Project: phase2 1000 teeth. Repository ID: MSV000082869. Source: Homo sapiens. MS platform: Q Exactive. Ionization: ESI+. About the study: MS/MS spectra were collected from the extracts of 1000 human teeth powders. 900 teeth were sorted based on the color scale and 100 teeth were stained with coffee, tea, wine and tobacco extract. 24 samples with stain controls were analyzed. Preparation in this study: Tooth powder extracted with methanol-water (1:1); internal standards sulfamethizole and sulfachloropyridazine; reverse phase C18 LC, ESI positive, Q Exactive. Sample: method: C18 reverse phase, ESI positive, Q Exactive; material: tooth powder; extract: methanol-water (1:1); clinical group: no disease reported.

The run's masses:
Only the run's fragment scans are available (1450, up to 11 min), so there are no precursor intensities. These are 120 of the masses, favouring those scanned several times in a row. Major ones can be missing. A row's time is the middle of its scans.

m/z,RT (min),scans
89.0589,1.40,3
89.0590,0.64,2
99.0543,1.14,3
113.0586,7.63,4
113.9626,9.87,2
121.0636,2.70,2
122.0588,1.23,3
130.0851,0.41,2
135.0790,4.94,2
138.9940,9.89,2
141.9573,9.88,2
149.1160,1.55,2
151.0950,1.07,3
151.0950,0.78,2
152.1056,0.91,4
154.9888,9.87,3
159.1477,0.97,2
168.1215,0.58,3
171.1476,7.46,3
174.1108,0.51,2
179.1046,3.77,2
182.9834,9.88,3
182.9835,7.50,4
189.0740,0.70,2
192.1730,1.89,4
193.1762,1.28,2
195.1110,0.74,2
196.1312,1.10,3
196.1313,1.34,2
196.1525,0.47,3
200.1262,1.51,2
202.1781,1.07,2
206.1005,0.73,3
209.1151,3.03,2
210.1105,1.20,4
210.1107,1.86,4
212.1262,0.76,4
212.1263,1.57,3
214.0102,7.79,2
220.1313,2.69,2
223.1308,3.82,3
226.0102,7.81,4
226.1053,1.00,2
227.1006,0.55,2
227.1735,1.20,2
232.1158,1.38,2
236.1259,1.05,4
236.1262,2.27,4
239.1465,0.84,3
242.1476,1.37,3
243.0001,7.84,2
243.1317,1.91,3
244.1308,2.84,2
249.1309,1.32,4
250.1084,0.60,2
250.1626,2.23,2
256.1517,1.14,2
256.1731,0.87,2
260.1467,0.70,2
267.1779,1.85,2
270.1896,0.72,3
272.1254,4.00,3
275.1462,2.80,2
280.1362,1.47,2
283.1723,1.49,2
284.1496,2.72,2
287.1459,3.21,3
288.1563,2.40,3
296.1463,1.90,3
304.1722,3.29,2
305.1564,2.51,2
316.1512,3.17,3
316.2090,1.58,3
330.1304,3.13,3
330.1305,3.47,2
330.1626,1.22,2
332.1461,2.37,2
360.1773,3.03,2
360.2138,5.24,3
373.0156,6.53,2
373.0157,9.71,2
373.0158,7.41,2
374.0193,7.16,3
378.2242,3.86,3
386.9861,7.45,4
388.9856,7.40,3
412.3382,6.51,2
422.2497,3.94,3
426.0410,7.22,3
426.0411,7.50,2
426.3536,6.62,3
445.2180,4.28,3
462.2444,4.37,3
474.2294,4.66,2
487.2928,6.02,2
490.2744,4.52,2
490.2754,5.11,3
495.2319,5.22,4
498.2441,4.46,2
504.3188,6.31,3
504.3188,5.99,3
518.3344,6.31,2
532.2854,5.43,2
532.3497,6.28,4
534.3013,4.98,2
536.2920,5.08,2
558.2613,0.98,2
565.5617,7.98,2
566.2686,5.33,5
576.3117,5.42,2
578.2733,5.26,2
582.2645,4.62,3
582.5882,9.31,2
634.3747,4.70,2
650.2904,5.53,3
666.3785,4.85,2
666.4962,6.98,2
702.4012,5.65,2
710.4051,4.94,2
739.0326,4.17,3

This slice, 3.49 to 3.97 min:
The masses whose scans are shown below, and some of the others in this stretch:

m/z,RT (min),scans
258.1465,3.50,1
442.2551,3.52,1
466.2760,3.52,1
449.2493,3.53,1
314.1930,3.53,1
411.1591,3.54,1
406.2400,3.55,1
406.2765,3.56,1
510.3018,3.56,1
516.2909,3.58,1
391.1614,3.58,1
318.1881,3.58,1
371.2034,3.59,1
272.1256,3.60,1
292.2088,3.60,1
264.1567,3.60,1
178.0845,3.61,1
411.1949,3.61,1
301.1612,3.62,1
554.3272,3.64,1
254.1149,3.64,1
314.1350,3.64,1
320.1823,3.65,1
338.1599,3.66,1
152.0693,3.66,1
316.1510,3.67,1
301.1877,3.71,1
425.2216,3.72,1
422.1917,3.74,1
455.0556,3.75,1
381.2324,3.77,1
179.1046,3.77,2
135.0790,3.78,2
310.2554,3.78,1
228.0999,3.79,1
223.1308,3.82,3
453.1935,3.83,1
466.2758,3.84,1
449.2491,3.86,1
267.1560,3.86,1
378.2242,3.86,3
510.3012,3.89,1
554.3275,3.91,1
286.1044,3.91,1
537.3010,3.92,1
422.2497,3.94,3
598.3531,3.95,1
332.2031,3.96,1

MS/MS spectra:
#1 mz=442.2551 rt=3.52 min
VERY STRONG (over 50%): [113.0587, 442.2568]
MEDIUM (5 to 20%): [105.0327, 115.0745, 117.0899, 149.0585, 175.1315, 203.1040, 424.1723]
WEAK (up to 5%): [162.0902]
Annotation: Tentative formulas, best first: C26H36NO5+ 0.79. Assuming C26H36NO5+: fragments: 149.0585 C9H9O2+, 113.0587 C6H9O2+, 105.0327 C7H5O+.

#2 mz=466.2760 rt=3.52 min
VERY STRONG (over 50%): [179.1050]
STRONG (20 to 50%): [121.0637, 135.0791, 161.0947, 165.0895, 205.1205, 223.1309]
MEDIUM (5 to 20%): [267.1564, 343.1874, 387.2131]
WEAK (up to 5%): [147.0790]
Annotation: Fragments: 223.1309 C13H19O3+, 205.1205 C13H17O2+, 179.1050 C11H15O2+, 165.0895 C10H13O2+, 161.0947 C11H13O+, 135.0791 C9H11O+. [M+NH4]+ of C25H36O7; a weak lead is CC(C)(c1ccc(OCCOCCO)cc1)c1ccc(OCCOCCO)c(CCO)c1 or something close to it.

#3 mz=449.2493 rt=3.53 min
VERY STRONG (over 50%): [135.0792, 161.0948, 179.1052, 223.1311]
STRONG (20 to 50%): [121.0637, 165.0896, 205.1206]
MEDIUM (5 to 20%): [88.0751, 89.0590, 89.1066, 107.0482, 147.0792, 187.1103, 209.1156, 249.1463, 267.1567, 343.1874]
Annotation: Comes out with scan 2, and the two masses fit one molecule, C25H36O7, as [M+NH4]+ there and [M+H]+ here. The ion is then C25H37O7+.
Candidates for C25H36O7 [M+H]+, with the chance of each: CC(C)(c1ccc(OCCOCCO)cc1)c1ccc(OCCOCCOCCO)cc1 (in silico), p=0.14 | CC(C)(c1ccc(OCCOCCO)cc1)c1ccc(OCCOCCO)c(CCO)c1, p=0.07 | CC(C)(c1ccc(OCCO)cc1)c1ccc(OCCOCCOCCOCCO)cc1 (in silico), p=0.05 | none of these, p=0.74

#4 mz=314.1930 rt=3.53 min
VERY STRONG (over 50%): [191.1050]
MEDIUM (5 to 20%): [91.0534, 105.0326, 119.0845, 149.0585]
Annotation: Ion formula probably C16H28NO5+. A better scan would help confirm this. Some main peaks are unassigned, so the spectrum may be mixed.

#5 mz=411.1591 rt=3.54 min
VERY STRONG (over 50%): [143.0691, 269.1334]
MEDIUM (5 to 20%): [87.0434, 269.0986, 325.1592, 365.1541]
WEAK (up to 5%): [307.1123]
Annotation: Mass differences fit CH2O2 to 365.1541, C3H2O3 to 325.1592. Ion C18H28NaO9+, likely [M+Na]+ of C18H28O9; structure open. Another ion of the same compound would help confirm this.

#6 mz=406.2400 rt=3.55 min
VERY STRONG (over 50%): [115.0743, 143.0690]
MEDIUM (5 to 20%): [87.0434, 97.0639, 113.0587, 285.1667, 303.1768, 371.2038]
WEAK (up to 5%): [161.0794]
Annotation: Mass differences fit H2O + NH3 to 371.2038. Fragment formulas: 371.2038 C19H31O7+, 143.0690 C7H11O3+, 115.0743 C6H11O2+. Ion formula probably C19H36NO8+.

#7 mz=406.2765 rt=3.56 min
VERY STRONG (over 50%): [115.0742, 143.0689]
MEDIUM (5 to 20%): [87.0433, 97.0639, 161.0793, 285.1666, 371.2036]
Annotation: Assigned ions: 143.0689 C7H11O3+, 115.0742 C6H11O2+, 97.0639 C6H9O+. Ion formula probably C20H40NO7+.

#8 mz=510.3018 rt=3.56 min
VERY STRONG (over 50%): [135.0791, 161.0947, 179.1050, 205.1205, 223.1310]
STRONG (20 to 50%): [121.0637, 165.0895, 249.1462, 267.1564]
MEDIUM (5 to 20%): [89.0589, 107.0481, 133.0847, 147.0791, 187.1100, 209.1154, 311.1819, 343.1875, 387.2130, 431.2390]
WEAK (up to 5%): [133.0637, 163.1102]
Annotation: Assigned product ions: 223.1310 C13H19O3+, 161.0947 C11H13O+, 135.0791 C9H11O+. [M+NH4]+ of C27H40O8; a weak lead is CC(C)(c1ccc(OCCOCCOCCO)cc1)c1ccc(OCCOCCOCCO)cc1 or something close to it.
Candidates for C27H40O8 [M+NH4]+, with the chance of each: CC(C)(c1ccc(OCCOCCOCCO)cc1)c1ccc(OCCOCCOCCO)cc1, p=0.36 | none of these, p=0.64

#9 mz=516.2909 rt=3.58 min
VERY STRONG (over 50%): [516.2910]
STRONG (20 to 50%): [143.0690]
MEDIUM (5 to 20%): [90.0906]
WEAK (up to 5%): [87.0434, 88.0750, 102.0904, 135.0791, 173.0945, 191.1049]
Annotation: Assigned ions: 191.1049 C12H15O2+, 143.0690 C7H11O3+, 90.0906 C4H12NO+. Composition C29H42NO7+; not identified further. Likely class: Benzene and substituted derivatives.
Candidates for C29H42NO7 [M]+, with the chance of each: C=C(C)C(=O)OCC(O)COc1ccc(C(C)(C)c2ccc(OCC(O)C[N+](C)(C)CCO)cc2)cc1 (in silico), p=0.12 | none of these, p=0.88

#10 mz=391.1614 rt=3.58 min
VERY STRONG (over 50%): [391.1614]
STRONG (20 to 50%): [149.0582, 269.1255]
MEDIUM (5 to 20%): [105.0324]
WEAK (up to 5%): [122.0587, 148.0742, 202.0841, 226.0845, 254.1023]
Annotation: Fragment formulas: 269.1255 C16H17N2O2+, 226.0845 C14H12NO2+, 202.0841 C12H12NO2+, 149.0582 C9H9O2+, 122.0587 C7H8NO+, 105.0324 C7H5O+. Ion C23H23N2O4+, likely [M+H]+ of C23H22N2O4; structure open.

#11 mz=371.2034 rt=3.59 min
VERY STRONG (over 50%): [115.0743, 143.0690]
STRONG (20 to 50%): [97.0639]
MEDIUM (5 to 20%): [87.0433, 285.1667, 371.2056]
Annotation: Peaks explained: 143.0690 C7H11O3+, 115.0743 C6H11O2+, 97.0639 C6H9O+. Precursor ion composition C19H31O7+; no structure assigned.

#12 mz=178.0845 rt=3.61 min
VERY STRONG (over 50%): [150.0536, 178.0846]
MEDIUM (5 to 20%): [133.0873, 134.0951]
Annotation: Fragment formulas: 150.0536 C8H8NO2+, 134.0951 C9H12N+. Ion C10H12NO2+, likely [M+H]+ of C10H11NO2; structure open.
Candidates for C10H11NO2 [M+H]+, with the chance of each: 4-(azetidin-1-yl)benzoic acid, O=C(O)c1ccc(N2CCC2)cc1, p=0.05 | 1,2,3,4-tetrahydroquinoline-6-carboxylic acid, O=C(O)c1ccc2c(c1)CCCN2, p=0.05 | none of these, p=0.90

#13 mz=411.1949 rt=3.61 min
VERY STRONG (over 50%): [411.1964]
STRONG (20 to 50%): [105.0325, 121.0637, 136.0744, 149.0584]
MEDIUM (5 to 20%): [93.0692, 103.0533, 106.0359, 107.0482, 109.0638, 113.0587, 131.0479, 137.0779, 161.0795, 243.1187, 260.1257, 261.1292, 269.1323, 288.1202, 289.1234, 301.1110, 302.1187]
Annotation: Ion formula probably C19H32NaO8+. Another ion of the same compound would help confirm this.

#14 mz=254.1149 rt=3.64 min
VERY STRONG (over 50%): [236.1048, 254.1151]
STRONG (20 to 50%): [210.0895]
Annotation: Fragments: 236.1048 C16H14NO+, 210.0895 C14H12NO+. Composition C16H16NO2+; not identified further.

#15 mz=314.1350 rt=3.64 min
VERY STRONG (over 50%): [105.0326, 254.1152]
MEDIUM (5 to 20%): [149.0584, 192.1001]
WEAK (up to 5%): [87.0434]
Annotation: Ion C18H20NO4+, likely [M+H]+ of C18H19NO4; structure open.

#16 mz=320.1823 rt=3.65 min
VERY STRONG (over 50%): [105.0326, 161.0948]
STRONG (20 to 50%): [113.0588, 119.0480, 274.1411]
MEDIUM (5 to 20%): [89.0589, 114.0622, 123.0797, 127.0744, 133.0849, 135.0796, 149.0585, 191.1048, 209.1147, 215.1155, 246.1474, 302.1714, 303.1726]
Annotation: Fragments: 161.0948 C11H13O+, 119.0480 C8H7O+, 113.0588 C6H9O2+, 105.0326 C7H5O+. Composition C18H26NO4+; not identified further.

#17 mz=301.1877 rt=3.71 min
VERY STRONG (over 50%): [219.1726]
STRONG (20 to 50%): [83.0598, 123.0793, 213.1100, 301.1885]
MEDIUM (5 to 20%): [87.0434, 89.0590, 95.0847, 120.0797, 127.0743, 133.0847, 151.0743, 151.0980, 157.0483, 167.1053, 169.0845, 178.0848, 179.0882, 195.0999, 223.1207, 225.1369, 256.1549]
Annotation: Assigned product ions: 219.1726 C15H23O+, 83.0598 C4H7N2+. Ion formula probably C18H25N2O2+.

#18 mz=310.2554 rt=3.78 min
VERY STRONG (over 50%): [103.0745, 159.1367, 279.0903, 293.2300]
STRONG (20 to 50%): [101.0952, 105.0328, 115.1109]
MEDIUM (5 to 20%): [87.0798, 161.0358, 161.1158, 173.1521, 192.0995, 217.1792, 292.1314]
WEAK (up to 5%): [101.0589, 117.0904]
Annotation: Fragment formulas: 293.2300 C15H33O5+, 159.1367 C9H19O2+, 115.1109 C7H15O+, 103.0745 C5H11O2+, 101.0952 C6H13O+, 87.0798 C5H11O+. Ion C15H36NO5+, likely [M+NH4]+ of C15H32O5; structure open. Likely class: Organooxygen compounds.
Candidates for C15H32O5 [M+NH4]+, with the chance of each: CCCCOCCCOCCCOCCOCCCO (in silico), p=0.07 | CCCCOCCCOCCCOCCOCCOC (in silico), p=0.04 | none of these, p=0.89

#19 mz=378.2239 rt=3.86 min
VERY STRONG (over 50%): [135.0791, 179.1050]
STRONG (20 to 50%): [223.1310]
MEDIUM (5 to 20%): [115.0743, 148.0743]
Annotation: Assigned ions: 223.1310 C13H19O3+, 179.1050 C11H15O2+, 135.0791 C9H11O+, 115.0743 C6H11O2+. Composition C21H32NO5+; not identified further. Likely class: Benzene and substituted derivatives.

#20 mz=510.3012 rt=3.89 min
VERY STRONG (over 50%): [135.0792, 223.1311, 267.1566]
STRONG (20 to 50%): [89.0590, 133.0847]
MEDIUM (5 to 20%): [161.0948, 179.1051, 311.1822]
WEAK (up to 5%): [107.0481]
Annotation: Assigned ions: 311.1822 C17H27O5+, 267.1566 C15H23O4+, 223.1311 C13H19O3+, 179.1051 C11H15O2+, 161.0948 C11H13O+, 135.0792 C9H11O+. Ion C27H44NO8+, likely [M+NH4]+ of C27H40O8; structure open.
Candidates for C27H40O8 [M+NH4]+, with the chance of each: CC(C)(c1ccc(OCCOCCOCCO)cc1)c1ccc(OCCOCCOCCO)cc1, p=0.25 | CC(C)(c1ccc(OCCOCCO)cc1)c1ccc(OCCOCCOCCOCCO)cc1 (in silico), p=0.08 | CCC(c1ccc(OCCOCCOCCO)cc1)c1ccc(OCCOCCOCCO)cc1, p=0.04 | none of these, p=0.63

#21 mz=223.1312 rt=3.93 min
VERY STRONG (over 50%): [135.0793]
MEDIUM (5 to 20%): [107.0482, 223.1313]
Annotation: Assigned ions: 135.0793 C9H11O+, 107.0482 C7H7O+. Composition C13H19O3+; not identified further.

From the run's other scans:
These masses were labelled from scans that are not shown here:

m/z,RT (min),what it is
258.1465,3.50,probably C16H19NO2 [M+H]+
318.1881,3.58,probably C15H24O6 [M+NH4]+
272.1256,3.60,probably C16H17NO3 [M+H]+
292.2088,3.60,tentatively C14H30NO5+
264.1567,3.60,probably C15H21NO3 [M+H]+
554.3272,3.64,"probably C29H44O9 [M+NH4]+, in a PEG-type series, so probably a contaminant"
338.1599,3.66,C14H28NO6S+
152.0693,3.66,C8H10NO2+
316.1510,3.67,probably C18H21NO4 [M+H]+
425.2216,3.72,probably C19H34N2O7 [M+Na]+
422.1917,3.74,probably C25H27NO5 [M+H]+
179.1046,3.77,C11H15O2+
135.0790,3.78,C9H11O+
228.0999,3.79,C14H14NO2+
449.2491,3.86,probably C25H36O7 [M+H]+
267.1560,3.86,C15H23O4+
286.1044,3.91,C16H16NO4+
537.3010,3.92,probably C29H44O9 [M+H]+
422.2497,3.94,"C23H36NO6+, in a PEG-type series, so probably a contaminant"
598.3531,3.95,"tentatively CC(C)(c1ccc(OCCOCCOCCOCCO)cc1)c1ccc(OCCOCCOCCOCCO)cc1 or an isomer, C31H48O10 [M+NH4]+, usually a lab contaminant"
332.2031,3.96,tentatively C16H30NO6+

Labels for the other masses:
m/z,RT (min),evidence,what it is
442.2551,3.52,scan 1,unknown
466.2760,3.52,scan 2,"tentatively CC(C)(c1ccc(OCCOCCO)cc1)c1ccc(OCCOCCO)c(CCO)c1 or an isomer, C25H36O7 [M+NH4]+, though it lies in a PEG-type series"
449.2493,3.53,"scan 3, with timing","probably [M+H]+ of the molecule that gives 466.2760 (C25H36O7), though it lies in a PEG-type series"
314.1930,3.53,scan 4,tentatively C16H28NO5+ (the spectrum may be mixed)
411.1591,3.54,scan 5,probably C18H28O9 [M+Na]+
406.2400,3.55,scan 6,tentatively C19H36NO8+
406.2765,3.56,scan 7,tentatively C20H40NO7+
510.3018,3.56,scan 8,"tentatively CC(C)(c1ccc(OCCOCCOCCO)cc1)c1ccc(OCCOCCOCCO)cc1 or an isomer, C27H40O8 [M+NH4]+, usually a lab contaminant"
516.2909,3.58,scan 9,C29H42NO7+
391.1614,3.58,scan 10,probably C23H22N2O4 [M+H]+
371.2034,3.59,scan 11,C19H31O7+
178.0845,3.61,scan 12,probably C10H11NO2 [M+H]+
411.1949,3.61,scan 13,tentatively C19H32NaO8+
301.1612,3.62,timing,probably [M+H]+ of the molecule that gives 318.1881 (C15H24O6)
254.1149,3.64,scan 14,C16H16NO2+
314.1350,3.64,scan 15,probably C18H19NO4 [M+H]+
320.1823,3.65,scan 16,C18H26NO4+
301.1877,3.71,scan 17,tentatively C18H25N2O2+
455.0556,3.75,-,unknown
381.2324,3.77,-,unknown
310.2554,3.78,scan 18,probably C15H32O5 [M+NH4]+
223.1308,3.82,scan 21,C13H19O3+
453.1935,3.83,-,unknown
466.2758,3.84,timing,probably [M+NH4]+ of the molecule that gives 449.2491 (C25H36O7)
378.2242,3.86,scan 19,"C21H32NO5+, in a PEG-type series, so probably a contaminant"
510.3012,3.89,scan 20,"probably C27H40O8 [M+NH4]+, in a PEG-type series, so probably a contaminant"
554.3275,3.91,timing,probably [M+NH4]+ of the molecule that gives 537.3010 (C29H44O9)

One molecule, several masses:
- At 3.52 min, 2 masses probably come from one molecule, tentatively CC(C)(c1ccc(OCCOCCO)cc1)c1ccc(OCCOCCO)c(CCO)c1 or an isomer (C25H36O7), though it lies in a PEG-type series: 466.2760 [M+NH4]+ and 449.2493 [M+H]+.
- At 3.58 min, 2 masses probably come from one molecule, C15H24O6: 318.1881 [M+NH4]+ and 301.1612 [M+H]+.
- At 3.86 min, 2 masses probably come from one molecule, C25H36O7: 449.2491 [M+H]+ and 466.2758 [M+NH4]+.
- At 3.92 min, 2 masses probably come from one molecule, C29H44O9: 537.3010 [M+H]+ and 554.3275 [M+NH4]+.